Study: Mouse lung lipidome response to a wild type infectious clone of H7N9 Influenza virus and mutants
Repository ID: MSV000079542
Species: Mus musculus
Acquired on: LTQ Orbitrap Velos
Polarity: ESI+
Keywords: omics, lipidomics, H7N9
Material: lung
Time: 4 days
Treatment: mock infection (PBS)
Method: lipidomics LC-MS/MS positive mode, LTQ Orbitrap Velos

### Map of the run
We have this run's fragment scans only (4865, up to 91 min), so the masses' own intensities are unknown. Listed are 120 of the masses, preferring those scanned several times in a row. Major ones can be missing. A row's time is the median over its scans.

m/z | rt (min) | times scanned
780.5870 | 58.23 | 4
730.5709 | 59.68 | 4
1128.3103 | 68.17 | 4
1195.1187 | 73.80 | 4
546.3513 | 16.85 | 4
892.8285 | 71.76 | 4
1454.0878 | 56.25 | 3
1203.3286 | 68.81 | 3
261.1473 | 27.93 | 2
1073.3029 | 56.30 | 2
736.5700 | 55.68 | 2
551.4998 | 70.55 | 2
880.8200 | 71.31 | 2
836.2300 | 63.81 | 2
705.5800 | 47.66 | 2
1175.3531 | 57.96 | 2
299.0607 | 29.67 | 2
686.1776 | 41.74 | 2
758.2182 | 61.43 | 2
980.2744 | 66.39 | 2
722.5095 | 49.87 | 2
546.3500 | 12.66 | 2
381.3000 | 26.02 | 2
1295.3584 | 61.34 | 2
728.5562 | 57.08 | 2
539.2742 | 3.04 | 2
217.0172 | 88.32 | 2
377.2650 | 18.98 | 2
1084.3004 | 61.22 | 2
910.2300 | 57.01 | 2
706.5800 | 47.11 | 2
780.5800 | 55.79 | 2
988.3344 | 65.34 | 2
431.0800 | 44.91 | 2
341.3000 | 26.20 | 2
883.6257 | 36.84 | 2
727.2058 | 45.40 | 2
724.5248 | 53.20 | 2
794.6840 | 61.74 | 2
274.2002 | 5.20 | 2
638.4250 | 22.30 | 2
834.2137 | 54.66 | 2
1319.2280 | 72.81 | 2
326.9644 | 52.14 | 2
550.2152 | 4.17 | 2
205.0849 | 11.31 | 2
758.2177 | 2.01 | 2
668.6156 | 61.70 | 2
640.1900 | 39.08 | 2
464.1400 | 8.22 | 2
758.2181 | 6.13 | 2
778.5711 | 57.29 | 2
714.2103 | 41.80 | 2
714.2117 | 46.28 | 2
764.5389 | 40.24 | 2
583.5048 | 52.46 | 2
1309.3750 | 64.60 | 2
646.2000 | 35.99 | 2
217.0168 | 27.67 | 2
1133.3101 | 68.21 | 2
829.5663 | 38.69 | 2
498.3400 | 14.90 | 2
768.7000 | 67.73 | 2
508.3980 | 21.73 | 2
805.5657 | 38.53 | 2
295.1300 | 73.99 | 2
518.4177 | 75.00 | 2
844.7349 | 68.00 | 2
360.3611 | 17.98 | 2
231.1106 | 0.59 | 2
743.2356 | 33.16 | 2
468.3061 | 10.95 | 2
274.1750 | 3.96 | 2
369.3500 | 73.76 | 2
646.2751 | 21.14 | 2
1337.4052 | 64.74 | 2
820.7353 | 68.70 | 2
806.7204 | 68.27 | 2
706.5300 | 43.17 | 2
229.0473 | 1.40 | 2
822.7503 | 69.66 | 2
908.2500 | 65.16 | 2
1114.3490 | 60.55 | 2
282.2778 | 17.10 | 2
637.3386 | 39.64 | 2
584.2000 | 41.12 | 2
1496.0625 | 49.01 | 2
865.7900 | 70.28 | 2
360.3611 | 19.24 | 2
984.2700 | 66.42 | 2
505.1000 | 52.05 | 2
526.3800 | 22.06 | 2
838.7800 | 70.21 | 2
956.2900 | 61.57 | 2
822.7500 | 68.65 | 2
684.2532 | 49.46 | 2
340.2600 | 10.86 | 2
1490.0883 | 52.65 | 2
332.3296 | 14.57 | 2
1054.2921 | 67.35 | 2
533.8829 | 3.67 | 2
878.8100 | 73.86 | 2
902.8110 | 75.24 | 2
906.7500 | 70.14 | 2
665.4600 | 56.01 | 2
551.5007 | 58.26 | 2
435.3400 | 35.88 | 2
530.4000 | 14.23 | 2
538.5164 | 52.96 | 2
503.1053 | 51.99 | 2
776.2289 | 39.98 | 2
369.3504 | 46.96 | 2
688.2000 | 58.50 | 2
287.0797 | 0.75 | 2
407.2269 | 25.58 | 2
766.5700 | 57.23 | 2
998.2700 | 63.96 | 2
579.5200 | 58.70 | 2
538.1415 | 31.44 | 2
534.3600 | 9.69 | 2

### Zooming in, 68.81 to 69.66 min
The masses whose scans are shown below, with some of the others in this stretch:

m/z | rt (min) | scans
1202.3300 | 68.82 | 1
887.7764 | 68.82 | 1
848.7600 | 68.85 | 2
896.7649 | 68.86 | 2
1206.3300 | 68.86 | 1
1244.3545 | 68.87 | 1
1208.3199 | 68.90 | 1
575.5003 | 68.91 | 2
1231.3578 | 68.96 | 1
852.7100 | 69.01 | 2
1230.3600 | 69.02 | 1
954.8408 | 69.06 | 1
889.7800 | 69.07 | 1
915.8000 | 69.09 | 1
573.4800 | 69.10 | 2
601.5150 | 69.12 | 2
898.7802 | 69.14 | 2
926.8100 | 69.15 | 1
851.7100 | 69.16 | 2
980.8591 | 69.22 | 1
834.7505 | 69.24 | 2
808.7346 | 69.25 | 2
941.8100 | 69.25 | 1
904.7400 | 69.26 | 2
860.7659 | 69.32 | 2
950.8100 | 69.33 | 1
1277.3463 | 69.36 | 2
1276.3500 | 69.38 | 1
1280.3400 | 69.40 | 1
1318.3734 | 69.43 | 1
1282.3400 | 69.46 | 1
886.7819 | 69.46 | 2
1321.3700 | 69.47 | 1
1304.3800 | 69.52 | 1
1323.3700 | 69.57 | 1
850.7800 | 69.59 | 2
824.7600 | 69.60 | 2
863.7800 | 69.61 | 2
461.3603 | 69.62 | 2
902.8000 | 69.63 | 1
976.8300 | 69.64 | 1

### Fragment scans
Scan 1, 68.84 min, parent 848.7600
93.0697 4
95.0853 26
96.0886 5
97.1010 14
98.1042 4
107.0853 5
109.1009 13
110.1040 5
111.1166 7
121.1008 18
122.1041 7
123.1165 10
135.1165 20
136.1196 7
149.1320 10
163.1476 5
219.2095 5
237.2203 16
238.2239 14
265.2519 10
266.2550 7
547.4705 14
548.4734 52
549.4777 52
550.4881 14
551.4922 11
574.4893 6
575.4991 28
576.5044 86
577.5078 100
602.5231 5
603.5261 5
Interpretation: By mass alone: 135.1165 C10H15+, 121.1008 C9H13+, 109.1009 C8H13+, 97.1010 C7H13+, 95.0853 C7H11+. No confident formula. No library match.

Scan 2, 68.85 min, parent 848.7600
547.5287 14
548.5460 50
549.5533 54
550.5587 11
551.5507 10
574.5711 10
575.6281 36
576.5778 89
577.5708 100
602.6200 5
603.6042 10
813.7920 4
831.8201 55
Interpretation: Best ion formula, uncertain: C53H100NO6+. What was isolated is the M+2 isotope of that ion.

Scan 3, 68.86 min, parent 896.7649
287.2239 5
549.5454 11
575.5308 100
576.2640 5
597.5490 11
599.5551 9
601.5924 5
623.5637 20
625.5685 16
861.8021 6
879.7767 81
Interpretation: Best ion formula, uncertain: C57H102NO6+.

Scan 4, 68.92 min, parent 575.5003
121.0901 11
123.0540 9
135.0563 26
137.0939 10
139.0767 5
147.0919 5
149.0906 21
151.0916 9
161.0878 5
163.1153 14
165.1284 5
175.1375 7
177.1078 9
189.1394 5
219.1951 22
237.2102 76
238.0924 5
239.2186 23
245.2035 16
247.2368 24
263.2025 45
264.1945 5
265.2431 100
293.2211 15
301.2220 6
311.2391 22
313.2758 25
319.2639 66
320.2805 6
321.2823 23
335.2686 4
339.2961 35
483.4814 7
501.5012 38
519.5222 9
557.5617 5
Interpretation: Neutral losses: C2H2O3 to 501.5012. Best ion formula, uncertain: C37H67O4+.

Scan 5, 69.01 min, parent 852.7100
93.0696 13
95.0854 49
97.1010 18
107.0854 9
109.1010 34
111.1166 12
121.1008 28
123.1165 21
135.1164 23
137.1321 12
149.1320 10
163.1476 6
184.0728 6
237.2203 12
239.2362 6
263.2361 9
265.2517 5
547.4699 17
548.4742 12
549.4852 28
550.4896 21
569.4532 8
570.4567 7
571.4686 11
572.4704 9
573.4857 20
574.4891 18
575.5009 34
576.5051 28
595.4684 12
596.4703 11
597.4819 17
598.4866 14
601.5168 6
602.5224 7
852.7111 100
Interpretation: By mass alone: 135.1164 C10H15+, 123.1165 C9H15+, 121.1008 C9H13+, 109.1010 C8H13+, 95.0854 C7H11+. No confident formula. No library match.

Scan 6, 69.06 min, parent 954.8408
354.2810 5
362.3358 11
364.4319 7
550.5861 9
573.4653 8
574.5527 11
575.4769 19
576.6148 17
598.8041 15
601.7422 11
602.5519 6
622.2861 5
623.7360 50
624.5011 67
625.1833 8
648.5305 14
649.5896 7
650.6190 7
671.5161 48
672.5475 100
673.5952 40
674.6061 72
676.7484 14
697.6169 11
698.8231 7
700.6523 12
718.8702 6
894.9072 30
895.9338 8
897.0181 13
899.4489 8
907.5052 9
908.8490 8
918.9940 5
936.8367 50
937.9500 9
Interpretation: The ion is C61H112NO6+. A better scan would help confirm this.

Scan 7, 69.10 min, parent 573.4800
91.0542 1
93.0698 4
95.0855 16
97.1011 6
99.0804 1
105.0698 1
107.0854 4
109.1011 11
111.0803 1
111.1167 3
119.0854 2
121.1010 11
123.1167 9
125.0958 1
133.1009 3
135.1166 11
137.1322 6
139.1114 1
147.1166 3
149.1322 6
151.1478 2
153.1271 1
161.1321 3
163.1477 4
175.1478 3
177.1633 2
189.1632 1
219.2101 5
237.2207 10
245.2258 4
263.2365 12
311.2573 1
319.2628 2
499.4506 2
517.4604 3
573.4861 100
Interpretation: By mass alone: 135.1166 C10H15+, 123.1167 C9H15+, 121.1010 C9H13+, 109.1011 C8H13+, 95.0855 C7H11+. Formula candidates: C32H65N2O6+, score 0.49. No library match.

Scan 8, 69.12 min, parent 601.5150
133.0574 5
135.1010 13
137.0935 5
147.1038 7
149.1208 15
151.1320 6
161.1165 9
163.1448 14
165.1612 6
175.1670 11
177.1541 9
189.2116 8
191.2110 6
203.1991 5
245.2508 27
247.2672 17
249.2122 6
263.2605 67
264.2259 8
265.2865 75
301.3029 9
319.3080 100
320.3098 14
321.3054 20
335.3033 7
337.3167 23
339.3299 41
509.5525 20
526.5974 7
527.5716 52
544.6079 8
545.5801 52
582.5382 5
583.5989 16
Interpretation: Best ion formula, uncertain: C39H69O4+. A better scan would help confirm this. Much of the strong signal is not assigned to this ion.

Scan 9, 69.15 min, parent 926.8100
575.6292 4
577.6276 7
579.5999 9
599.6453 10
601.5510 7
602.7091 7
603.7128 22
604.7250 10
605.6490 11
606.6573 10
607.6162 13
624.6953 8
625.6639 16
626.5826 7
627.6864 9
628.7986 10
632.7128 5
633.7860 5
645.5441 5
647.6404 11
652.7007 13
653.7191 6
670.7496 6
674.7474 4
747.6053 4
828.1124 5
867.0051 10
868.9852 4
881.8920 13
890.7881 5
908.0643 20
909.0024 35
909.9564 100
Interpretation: Best ion formula, uncertain: C59H108NO6+.

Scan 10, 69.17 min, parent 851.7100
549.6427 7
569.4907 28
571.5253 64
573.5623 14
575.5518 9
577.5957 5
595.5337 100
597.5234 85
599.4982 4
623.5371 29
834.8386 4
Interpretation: Best ion formula, uncertain: C53H96NaO6+. A better scan would help confirm this. (p = 0.90)

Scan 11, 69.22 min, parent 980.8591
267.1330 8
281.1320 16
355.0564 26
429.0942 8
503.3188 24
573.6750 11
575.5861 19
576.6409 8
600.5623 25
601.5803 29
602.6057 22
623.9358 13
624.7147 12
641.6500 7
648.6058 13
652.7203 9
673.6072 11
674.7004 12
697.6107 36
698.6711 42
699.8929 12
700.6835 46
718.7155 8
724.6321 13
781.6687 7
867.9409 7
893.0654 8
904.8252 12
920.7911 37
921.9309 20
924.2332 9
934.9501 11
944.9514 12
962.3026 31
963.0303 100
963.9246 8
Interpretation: Best ion formula, uncertain: C63H114NO6+.

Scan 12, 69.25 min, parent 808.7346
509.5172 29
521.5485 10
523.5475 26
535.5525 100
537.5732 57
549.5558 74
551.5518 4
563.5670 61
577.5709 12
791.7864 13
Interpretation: Best ion formula, uncertain: C50H98NO6+. A better scan would help confirm this.

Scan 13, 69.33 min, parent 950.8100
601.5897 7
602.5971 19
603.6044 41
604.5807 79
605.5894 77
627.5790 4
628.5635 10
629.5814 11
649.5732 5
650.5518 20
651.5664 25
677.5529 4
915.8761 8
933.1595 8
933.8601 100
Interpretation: Best ion formula, uncertain: C61H108NO6+. A better scan would help confirm this. (p = 0.74)

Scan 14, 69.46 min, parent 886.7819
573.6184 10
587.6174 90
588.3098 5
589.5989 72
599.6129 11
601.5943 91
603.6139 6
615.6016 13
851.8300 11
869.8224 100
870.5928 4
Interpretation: Best ion formula, uncertain: C56H104NO6+.

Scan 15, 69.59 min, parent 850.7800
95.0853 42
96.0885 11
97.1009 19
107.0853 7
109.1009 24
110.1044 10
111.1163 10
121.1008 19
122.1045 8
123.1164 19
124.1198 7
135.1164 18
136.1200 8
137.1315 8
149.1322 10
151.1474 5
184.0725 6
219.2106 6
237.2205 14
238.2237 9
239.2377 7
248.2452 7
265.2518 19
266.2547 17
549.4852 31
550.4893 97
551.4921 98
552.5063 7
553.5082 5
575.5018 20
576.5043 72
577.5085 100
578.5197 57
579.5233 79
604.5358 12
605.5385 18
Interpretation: By mass alone: 123.1164 C9H15+, 121.1008 C9H13+, 109.1009 C8H13+, 97.1009 C7H13+, 95.0853 C7H11+. No confident formula. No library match.

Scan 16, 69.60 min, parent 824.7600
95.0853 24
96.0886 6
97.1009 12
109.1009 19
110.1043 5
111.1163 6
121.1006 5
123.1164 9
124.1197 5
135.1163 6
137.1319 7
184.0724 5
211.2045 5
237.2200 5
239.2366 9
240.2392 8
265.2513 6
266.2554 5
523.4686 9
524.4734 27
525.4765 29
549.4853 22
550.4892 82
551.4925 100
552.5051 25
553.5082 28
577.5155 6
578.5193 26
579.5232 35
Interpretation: By mass alone: 137.1319 C10H17+, 123.1164 C9H15+, 109.1009 C8H13+, 97.1009 C7H13+, 95.0853 C7H11+. No confident formula. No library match.

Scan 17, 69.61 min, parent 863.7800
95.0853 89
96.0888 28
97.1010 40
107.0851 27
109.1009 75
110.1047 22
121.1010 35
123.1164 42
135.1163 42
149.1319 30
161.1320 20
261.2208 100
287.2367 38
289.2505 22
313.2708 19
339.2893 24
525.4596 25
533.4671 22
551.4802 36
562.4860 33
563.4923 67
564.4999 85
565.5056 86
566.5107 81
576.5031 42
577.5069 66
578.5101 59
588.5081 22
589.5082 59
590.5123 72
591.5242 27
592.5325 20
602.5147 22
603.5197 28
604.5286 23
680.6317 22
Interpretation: By mass alone: 135.1163 C10H15+, 123.1164 C9H15+, 109.1009 C8H13+, 97.1010 C7H13+, 95.0853 C7H11+. No confident formula. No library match. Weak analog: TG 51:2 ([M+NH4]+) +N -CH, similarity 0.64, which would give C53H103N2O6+.

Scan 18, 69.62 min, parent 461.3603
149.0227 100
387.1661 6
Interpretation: Likely formula C29H48O4 ([M+H]+, ion C29H49O4+). (p = 0.91). Likely class: Benzene and substituted derivatives.
Ranked candidates for C29H48O4 [M+H]+:
  1-O-decyl 2-O-undecyl benzene-1,2-dicarboxylate, CCCCCCCCCCCOC(=O)c1ccccc1C(=O)OCCCCCCCCCC: 16%
  2-henicosoxycarbonylbenzoic acid, CCCCCCCCCCCCCCCCCCCCCOC(=O)c1ccccc1C(=O)O: 10%
  2-O-heptan-2-yl 1-O-tetradecyl benzene-1,2-dicarboxylate, CCCCCCCCCCCCCCOC(=O)c1ccccc1C(=O)OC(C)CCCCC: 3%
  other: 71%

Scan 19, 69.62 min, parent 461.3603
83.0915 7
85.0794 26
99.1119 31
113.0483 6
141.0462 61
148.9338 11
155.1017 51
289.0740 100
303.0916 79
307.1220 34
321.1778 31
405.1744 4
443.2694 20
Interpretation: The ion is C29H49O4+. A better scan would help confirm this. Much of the strong signal is not assigned to this ion.

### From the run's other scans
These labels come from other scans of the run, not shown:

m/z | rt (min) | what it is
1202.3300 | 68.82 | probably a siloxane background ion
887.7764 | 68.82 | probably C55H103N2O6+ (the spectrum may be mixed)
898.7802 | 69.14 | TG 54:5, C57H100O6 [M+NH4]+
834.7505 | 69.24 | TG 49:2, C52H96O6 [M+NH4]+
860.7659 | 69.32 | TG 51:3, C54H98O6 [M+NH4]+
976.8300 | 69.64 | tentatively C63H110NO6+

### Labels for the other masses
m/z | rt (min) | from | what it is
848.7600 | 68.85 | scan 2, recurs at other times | perhaps an isotope peak of C53H100NO6+ (perhaps background, or a peak's tail)
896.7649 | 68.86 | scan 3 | tentatively C57H102NO6+
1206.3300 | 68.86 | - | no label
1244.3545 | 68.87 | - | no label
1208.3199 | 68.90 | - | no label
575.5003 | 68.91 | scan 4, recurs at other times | tentatively C37H67O4+ (perhaps background, or a peak's tail)
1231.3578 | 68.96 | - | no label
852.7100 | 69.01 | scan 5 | no label
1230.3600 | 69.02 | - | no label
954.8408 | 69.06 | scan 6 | probably C61H112NO6+
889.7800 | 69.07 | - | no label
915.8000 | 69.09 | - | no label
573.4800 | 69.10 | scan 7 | no label
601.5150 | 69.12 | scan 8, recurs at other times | tentatively C39H69O4+ (the spectrum may be mixed) (perhaps background, or a peak's tail)
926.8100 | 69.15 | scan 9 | tentatively C59H108NO6+
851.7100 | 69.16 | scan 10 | tentatively C53H96NaO6+
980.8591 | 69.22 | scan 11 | tentatively C63H114NO6+
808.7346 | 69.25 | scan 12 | tentatively C50H98NO6+
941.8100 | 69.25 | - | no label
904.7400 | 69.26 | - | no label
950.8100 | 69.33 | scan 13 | tentatively C61H108NO6+
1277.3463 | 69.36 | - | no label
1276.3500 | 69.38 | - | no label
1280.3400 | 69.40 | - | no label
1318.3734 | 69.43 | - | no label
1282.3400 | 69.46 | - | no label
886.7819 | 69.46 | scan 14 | tentatively C56H104NO6+
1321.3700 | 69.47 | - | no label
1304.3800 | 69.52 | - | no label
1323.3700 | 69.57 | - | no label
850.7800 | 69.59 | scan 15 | no label
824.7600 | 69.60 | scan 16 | no label
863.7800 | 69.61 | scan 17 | no label
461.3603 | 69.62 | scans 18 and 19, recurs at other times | probably C29H48O4 [M+H]+ (perhaps background, or a peak's tail)
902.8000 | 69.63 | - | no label